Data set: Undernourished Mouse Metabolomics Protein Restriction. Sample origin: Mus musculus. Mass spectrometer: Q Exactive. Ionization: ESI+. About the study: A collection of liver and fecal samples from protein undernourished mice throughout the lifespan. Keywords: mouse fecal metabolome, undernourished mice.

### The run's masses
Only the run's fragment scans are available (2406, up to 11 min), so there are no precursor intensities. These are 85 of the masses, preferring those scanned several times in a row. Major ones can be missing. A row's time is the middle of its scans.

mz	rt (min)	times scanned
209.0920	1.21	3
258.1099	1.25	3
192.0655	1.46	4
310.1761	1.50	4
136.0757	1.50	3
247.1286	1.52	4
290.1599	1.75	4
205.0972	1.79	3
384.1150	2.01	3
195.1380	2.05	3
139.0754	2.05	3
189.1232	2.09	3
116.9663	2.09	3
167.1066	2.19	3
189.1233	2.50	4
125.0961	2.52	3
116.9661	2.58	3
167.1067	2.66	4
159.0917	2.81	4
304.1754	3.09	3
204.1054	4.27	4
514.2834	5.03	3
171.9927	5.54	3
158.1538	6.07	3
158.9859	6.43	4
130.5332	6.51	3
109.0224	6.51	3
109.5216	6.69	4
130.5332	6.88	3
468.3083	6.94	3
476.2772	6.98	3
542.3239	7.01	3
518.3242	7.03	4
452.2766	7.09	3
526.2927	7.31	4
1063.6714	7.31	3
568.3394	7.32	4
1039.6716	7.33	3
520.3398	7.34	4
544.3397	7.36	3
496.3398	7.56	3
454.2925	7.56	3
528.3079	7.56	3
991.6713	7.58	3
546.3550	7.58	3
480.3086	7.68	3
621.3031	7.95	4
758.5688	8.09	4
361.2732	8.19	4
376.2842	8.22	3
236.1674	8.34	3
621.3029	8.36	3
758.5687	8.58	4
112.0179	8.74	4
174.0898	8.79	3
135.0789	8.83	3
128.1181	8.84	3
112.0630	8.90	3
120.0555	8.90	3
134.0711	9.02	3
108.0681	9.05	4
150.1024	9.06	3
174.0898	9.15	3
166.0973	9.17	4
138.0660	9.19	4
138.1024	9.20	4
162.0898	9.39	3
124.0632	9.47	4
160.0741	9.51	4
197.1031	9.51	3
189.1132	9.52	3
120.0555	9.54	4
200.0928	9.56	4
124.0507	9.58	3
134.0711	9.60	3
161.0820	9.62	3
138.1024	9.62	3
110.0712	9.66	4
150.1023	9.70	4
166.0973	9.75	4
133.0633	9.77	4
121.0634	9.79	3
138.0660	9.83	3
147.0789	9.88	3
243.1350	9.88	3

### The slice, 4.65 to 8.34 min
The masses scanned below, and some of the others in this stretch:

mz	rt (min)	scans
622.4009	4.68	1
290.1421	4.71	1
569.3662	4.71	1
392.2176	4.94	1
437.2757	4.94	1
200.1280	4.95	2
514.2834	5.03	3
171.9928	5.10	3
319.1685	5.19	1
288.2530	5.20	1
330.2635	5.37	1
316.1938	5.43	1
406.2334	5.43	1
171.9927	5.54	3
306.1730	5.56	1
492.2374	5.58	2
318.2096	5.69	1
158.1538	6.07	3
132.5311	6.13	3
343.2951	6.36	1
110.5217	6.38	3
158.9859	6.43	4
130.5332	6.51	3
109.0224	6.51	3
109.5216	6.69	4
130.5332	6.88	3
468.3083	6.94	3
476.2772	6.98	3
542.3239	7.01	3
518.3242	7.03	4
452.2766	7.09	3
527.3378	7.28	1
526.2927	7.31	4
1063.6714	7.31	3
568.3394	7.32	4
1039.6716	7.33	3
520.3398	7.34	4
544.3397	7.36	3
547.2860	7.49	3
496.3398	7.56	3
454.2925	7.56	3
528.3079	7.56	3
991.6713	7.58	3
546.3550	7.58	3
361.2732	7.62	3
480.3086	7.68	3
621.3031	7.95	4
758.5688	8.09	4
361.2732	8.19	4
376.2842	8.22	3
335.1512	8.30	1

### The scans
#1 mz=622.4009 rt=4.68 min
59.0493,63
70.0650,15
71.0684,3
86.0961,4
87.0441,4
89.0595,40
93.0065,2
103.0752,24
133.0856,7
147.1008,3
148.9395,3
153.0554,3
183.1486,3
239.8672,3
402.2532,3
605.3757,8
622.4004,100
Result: The ion is C27H60NO14+. Estimated probability 1.00. Class: Organooxygen compounds.
Peaks:
- 59.0493 = C3H7O+
- 87.0441 = C4H7O2+
- 89.0595 = C4H9O2+
- 103.0752 = C5H11O2+
- 133.0856 = C6H13O3+
- 147.1008 = C7H15O3+
- 622.4004 = C27H60NO14+ precursor

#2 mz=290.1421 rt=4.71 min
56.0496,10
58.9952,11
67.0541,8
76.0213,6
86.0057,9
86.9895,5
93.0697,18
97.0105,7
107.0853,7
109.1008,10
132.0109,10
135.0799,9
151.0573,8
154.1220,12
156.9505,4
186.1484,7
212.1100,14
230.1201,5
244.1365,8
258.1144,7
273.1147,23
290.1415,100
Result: Likely formula C13H23NO4S ([M+H]+, ion C13H24NO4S+). Estimated probability 0.96. Class: Carboxylic acids and derivatives.
Peaks:
- 56.0496 = C3H6N+
- 58.9952 = C2H3S+
- 67.0541 = C5H7+
- 76.0213 = C2H6NS+
- 86.0057 = C3H4NS+
- 86.9895 = C3H3OS+
- 93.0697 = C7H9+
- 97.0105 = C5H5S+
- 107.0853 = C8H11+
- 109.1008 = C8H13+
- 132.0109 = C4H6NO2S+
- 135.0799 = C9H11O+
- 151.0573 = C9H11S+
- 154.1220 = C9H16NO+
- 186.1484 = C10H20NO2+
- 212.1100 = C11H18NOS+
- 230.1201 = C11H20NO2S+
- 244.1365 = C12H22NO2S+
- 258.1144 = C12H20NO3S+
- 273.1147 = C13H21O4S+
- 290.1415 = C13H24NO4S+ precursor
Structure candidates for C13H23NO4S [M+H]+, most likely first:
- COC(=O)CCCCCCCC1NC(C(=O)O)CS1 (in silico), p=0.19
- none of these, p=0.81

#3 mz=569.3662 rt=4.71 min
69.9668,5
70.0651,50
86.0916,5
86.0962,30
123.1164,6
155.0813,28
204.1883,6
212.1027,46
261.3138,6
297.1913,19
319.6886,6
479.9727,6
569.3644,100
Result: Likely formula C27H48N6O7 ([M+H]+, ion C27H49N6O7+). Estimated probability 0.91. Class: Polypeptides. This scan alone may not settle the call.
Peaks:
- 70.0651 = C4H8N+
- 86.0962 = C5H12N+
- 123.1164 = C9H15+
- 155.0813 = C7H11N2O2+
- 212.1027 = C9H14N3O3+
- 297.1913 = C14H25N4O3+
- 569.3644 = C27H49N6O7+ precursor

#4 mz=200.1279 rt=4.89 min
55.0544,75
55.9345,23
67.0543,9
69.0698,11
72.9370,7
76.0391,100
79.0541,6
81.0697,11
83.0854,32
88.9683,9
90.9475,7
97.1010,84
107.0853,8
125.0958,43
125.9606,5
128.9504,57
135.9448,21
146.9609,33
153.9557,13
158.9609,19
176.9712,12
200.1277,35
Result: The ion is C10H18NO3+. Estimated probability 1.00. Class: Carboxylic acids and derivatives.
Peaks:
- 55.0544 = C4H7+
- 67.0543 = C5H7+
- 69.0698 = C5H9+
- 76.0391 = C2H6NO2+
- 79.0541 = C6H7+
- 81.0697 = C6H9+
- 83.0854 = C6H11+
- 97.1010 = C7H13+
- 107.0853 = C8H11+
- 125.0958 = C8H13O+
- 200.1277 = C10H18NO3+ precursor

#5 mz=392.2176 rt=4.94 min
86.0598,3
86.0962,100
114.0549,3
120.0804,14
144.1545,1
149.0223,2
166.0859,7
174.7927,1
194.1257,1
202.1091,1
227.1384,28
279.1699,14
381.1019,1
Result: Likely formula C20H29N3O5 ([M+H]+, ion C20H30N3O5+). Estimated probability 0.98.
Peaks:
- 86.0962 = C5H12N+
- 120.0804 = C8H10N+
- 166.0859 = C9H12NO2+
- 227.1384 = C11H19N2O3+
- 279.1699 = C15H23N2O3+
Structure candidates for C20H29N3O5 [M+H]+, most likely first:
- CC(=O)NC(C)C(=O)NC(CC(C)C)C(=O)NC(Cc1ccccc1)C(=O)O (in silico), p=0.16
- none of these, p=0.84

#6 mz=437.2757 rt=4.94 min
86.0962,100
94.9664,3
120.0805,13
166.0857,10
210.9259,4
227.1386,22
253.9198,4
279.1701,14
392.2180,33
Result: Likely formula C22H33N3O5 ([M+NH4]+, ion C22H37N4O5+). Estimated probability 0.93. Class: Polypeptides.
Peaks:
- 86.0962 = C5H12N+
- 120.0805 = C8H10N+
- 166.0857 = C9H12NO2+
- 227.1386 = C11H19N2O3+
- 279.1701 = C15H23N2O3+
- 392.2180 = C20H30N3O5+

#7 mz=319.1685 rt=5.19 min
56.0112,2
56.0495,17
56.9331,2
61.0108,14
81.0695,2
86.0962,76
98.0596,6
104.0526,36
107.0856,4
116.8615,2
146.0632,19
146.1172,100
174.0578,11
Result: Likely formula C14H26N2O4S ([M+H]+, ion C14H27N2O4S+). Estimated probability 0.99. Class: Carboxylic acids and derivatives.
Peaks:
- 56.0495 = C3H6N+
- 61.0108 = C2H5S+
- 86.0962 = C5H12N+
- 98.0596 = C5H8NO+
- 104.0526 = C4H10NS+
- 146.0632 = C6H12NOS+
- 146.1172 = C7H16NO2+
- 174.0578 = C7H12NO2S+
Structure candidates for C14H26N2O4S [M+H]+, most likely first:
- COC(=O)C(CC(C)C)NC(=O)C(CCSC)NC(C)=O (in silico), p=0.20
- none of these, p=0.80

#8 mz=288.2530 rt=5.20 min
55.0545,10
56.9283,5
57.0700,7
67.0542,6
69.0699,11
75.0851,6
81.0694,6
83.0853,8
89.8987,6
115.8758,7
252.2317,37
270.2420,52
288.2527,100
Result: Likely formula C16H33NO3 ([M+H]+, ion C16H34NO3+). Estimated probability 0.90.
Peaks:
- 55.0545 = C4H7+
- 57.0700 = C4H9+
- 67.0542 = C5H7+
- 69.0699 = C5H9+
- 81.0694 = C6H9+
- 83.0853 = C6H11+
- 252.2317 = C16H30NO+
- 270.2420 = C16H32NO2+
- 288.2527 = C16H34NO3+ precursor

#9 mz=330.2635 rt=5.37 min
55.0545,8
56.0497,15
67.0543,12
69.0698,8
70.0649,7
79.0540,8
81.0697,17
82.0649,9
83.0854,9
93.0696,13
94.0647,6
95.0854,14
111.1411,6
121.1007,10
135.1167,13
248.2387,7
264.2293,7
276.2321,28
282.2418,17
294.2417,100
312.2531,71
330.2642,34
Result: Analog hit: SPB 17:1;O2 | [M+H]+ | delta +43.9898 | +CO2. Formula C18H35NO4, [M+H]+. The link is tentative.
Peaks:
- 55.0545 = C4H7+
- 56.0497 = C3H6N+
- 67.0543 = C5H7+
- 69.0698 = C5H9+
- 70.0649 = C4H8N+
- 79.0540 = C6H7+
- 81.0697 = C6H9+
- 82.0649 = C5H8N+
- 83.0854 = C6H11+
- 93.0696 = C7H9+
- 95.0854 = C7H11+
- 121.1007 = C9H13+
- 135.1167 = C10H15+
- 282.2418 = C17H32NO2+
- 294.2417 = C18H32NO2+
- 312.2531 = C18H34NO3+
- 330.2642 = C18H36NO4+ precursor

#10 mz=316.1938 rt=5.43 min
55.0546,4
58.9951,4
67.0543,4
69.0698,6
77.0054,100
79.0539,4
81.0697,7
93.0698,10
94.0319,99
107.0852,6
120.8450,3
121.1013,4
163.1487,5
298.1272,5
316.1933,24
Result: The ion is C16H30NO3S+. Estimated probability 0.92.
Peaks:
- 58.9951 = C2H3S+
- 69.0698 = C5H9+
- 77.0054 = C2H5OS+
- 79.0539 = C6H7+
- 81.0697 = C6H9+
- 93.0698 = C7H9+
- 94.0319 = C2H8NOS+
- 107.0852 = C8H11+
- 121.1013 = C9H13+
- 163.1487 = C12H19+
- 316.1933 = C16H30NO3S+ precursor

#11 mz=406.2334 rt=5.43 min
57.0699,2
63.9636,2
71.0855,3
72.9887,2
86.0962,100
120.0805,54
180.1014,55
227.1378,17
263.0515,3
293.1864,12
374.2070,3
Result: Likely formula C21H31N3O5 ([M+H]+, ion C21H32N3O5+). Estimated probability 1.00. Class: Polypeptides.
Peaks:
- 86.0962 = C5H12N+
- 120.0805 = C8H10N+
- 180.1014 = C10H14NO2+
- 227.1378 = C11H19N2O3+
Structure candidates for C21H31N3O5 [M+H]+, most likely first:
- COC(=O)C(Cc1ccccc1)NC(=O)C(CC(C)C)NC(=O)C(C)NC(C)=O (in silico), p=0.23
- none of these, p=0.77

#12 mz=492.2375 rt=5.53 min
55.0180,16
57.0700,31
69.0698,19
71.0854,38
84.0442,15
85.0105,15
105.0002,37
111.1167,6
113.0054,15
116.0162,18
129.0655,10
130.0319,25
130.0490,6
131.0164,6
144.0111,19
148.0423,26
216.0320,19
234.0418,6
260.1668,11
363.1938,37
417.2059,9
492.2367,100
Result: Likely formula C21H37N3O8S ([M+H]+, ion C21H38N3O8S+). Estimated probability 0.98. Class: Carboxylic acids and derivatives.
Peaks:
- 55.0180 = C3H3O+
- 57.0700 = C4H9+
- 69.0698 = C5H9+
- 71.0854 = C5H11+
- 84.0442 = C4H6NO+
- 85.0105 = C4H5S+
- 105.0002 = C3H5O2S+
- 111.1167 = C8H15+
- 113.0054 = C5H5OS+
- 116.0162 = C4H6NOS+
- 129.0655 = C5H9N2O2+
- 130.0319 = C5H8NOS+
- 130.0490 = C5H8NO3+
- 131.0164 = C5H7O2S+
- 144.0111 = C5H6NO2S+
- 148.0423 = C5H10NO2S+
- 216.0320 = C8H10NO4S+
- 260.1668 = C13H26NO2S+
- 363.1938 = C16H31N2O5S+
- 417.2059 = C19H33N2O6S+
- 492.2367 = C21H38N3O8S+ precursor
Structure candidates for C21H37N3O8S [M+H]+, most likely first:
- CCCCC(CC)COC(=O)CCSCC(NC(=O)CCC(N)C(=O)O)C(=O)NCC(=O)O (in silico), p=0.13
- CCCCCCCCOC(=O)CCSCC(NC(=O)CCC(N)C(=O)O)C(=O)NCC(=O)O (in silico), p=0.04
- none of these, p=0.83

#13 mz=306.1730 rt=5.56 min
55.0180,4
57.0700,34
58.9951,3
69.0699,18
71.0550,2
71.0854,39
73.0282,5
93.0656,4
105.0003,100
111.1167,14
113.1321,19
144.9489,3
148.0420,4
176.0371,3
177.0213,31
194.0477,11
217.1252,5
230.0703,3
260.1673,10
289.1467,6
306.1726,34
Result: Likely formula C14H27NO4S ([M+H]+, ion C14H28NO4S+). Estimated probability 1.00. Class: Carboxylic acids and derivatives.
Peaks:
- 57.0700 = C4H9+
- 69.0699 = C5H9+
- 71.0854 = C5H11+
- 73.0282 = C3H5O2+
- 105.0003 = C3H5O2S+
- 111.1167 = C8H15+
- 113.1321 = C8H17+
- 148.0420 = C5H10NO2S+
- 177.0213 = C6H9O4S+
- 194.0477 = C6H12NO4S+
- 217.1252 = C11H21O2S+
- 260.1673 = C13H26NO2S+
- 289.1467 = C14H25O4S+
- 306.1726 = C14H28NO4S+ precursor
Structure candidates for C14H27NO4S [M+H]+, most likely first:
- CCCCC(CC)COC(=O)CCSCC(N)C(=O)O (in silico), p=0.18
- CC(C)CCCCCOC(=O)CCSCC(N)C(=O)O (in silico), p=0.03
- CCCCCCCCOC(=O)CCSCC(N)C(=O)O (in silico), p=0.03
- none of these, p=0.76

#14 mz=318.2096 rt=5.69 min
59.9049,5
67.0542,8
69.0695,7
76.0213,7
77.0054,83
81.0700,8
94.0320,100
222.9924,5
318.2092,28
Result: The ion is C16H32NO3S+. Estimated probability 0.91.
Peaks:
- 67.0542 = C5H7+
- 69.0695 = C5H9+
- 76.0213 = C2H6NS+
- 77.0054 = C2H5OS+
- 81.0700 = C6H9+
- 94.0320 = C2H8NOS+
- 318.2092 = C16H32NO3S+ precursor

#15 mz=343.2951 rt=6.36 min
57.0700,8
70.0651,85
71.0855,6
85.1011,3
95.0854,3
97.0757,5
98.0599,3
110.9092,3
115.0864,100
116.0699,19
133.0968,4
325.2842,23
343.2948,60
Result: Formula C19H38N2O3, ion [M+H]+. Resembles Ornithine-C14:0 (CCCCCCCCCCCCCC(=O)NC(CCCN)C(=O)O) but not peak for peak; possibly an isomer. The spectrum does not place double bonds or branches.
Peaks:
- 57.0700 = C4H9+
- 70.0651 = C4H8N+
- 71.0855 = C5H11+
- 85.1011 = C6H13+
- 95.0854 = C7H11+
- 97.0757 = C5H9N2+
- 98.0599 = C5H8NO+
- 115.0864 = C5H11N2O+
- 116.0699 = C5H10NO2+
- 133.0968 = C5H13N2O2+
- 343.2948 = C19H39N2O3+ precursor

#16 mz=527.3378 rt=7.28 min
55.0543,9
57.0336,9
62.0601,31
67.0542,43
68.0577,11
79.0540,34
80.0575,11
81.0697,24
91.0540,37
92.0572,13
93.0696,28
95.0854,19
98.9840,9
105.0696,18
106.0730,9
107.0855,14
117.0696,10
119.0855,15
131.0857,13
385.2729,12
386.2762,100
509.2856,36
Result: By mass alone: 131.0857 C10H11+, 119.0855 C9H11+, 117.0696 C9H9+, 107.0855 C8H11+, 105.0696 C8H9+, 95.0854 C7H11+, 93.0696 C7H9+, 91.0540 C7H7+, 81.0697 C6H9+, 79.0540 C6H7+, 67.0542 C5H7+, 62.0601 C2H8NO+, 57.0336 C3H5O+, 55.0543 C4H7+.

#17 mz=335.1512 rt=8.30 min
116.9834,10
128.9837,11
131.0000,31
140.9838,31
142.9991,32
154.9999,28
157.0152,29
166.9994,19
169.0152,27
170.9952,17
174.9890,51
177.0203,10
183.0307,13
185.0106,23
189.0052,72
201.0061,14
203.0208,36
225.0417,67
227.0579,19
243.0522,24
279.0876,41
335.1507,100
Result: Reads as nickel adduct ion (NiC18H29O2+). Estimated probability 0.88.

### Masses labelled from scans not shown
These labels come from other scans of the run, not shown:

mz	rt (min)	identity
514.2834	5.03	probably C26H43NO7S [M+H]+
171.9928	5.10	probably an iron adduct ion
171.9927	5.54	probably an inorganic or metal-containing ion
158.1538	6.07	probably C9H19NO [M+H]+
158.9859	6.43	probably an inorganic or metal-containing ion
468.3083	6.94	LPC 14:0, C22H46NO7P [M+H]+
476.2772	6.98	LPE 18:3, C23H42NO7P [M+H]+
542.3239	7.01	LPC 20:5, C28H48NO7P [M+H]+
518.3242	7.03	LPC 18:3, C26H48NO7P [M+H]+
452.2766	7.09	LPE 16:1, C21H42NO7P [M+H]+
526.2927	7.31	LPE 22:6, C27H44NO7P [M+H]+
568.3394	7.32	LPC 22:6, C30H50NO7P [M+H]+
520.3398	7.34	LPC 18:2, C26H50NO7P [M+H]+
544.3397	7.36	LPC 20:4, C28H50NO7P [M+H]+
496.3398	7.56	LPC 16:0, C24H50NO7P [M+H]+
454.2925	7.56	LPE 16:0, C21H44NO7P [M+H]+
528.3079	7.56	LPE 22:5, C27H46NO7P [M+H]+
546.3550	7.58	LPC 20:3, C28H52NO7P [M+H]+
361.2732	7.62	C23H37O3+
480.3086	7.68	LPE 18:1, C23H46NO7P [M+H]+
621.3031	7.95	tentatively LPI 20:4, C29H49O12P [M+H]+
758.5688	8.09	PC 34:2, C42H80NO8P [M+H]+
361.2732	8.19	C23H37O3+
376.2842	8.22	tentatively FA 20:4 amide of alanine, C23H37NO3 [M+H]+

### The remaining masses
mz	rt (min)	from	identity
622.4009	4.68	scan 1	C27H60NO14+, in a PEG-type series, so probably a contaminant
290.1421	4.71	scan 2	probably C13H23NO4S [M+H]+
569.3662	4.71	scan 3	probably C27H48N6O7 [M+H]+
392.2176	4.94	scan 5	probably C20H29N3O5 [M+H]+
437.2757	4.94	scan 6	probably C22H33N3O5 [M+NH4]+
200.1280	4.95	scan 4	C10H18NO3+
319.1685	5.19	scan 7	probably C14H26N2O4S [M+H]+
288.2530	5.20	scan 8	probably C16H33NO3 [M+H]+
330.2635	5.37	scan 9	probably C18H35NO4 [M+H]+
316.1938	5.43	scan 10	C16H30NO3S+
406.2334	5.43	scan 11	probably C21H31N3O5 [M+H]+
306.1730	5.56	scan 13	probably C14H27NO4S [M+H]+
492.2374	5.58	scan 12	probably C21H37N3O8S [M+H]+
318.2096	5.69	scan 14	C16H32NO3S+
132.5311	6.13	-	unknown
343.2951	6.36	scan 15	tentatively Ornithine-C14:0 or an isomer, C19H38N2O3 [M+H]+
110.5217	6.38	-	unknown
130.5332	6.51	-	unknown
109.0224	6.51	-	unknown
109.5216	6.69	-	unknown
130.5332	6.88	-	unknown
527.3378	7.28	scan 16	unknown
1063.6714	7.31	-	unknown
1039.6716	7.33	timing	probably [2M+H]+ of the molecule that gives 520.3398 (LPC 18:2)
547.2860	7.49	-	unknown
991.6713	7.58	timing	probably [2M+H]+ of the molecule that gives 496.3398 (LPC 16:0)
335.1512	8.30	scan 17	probably a nickel adduct ion

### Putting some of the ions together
- At 7.34 min, 2 masses probably come from one molecule, LPC 18:2 (C26H50NO7P): 520.3398 [M+H]+ and 1039.6716 [2M+H]+.
- At 7.56 min, 2 masses probably come from one molecule, LPC 16:0 (C24H50NO7P): 496.3398 [M+H]+ and 991.6713 [2M+H]+.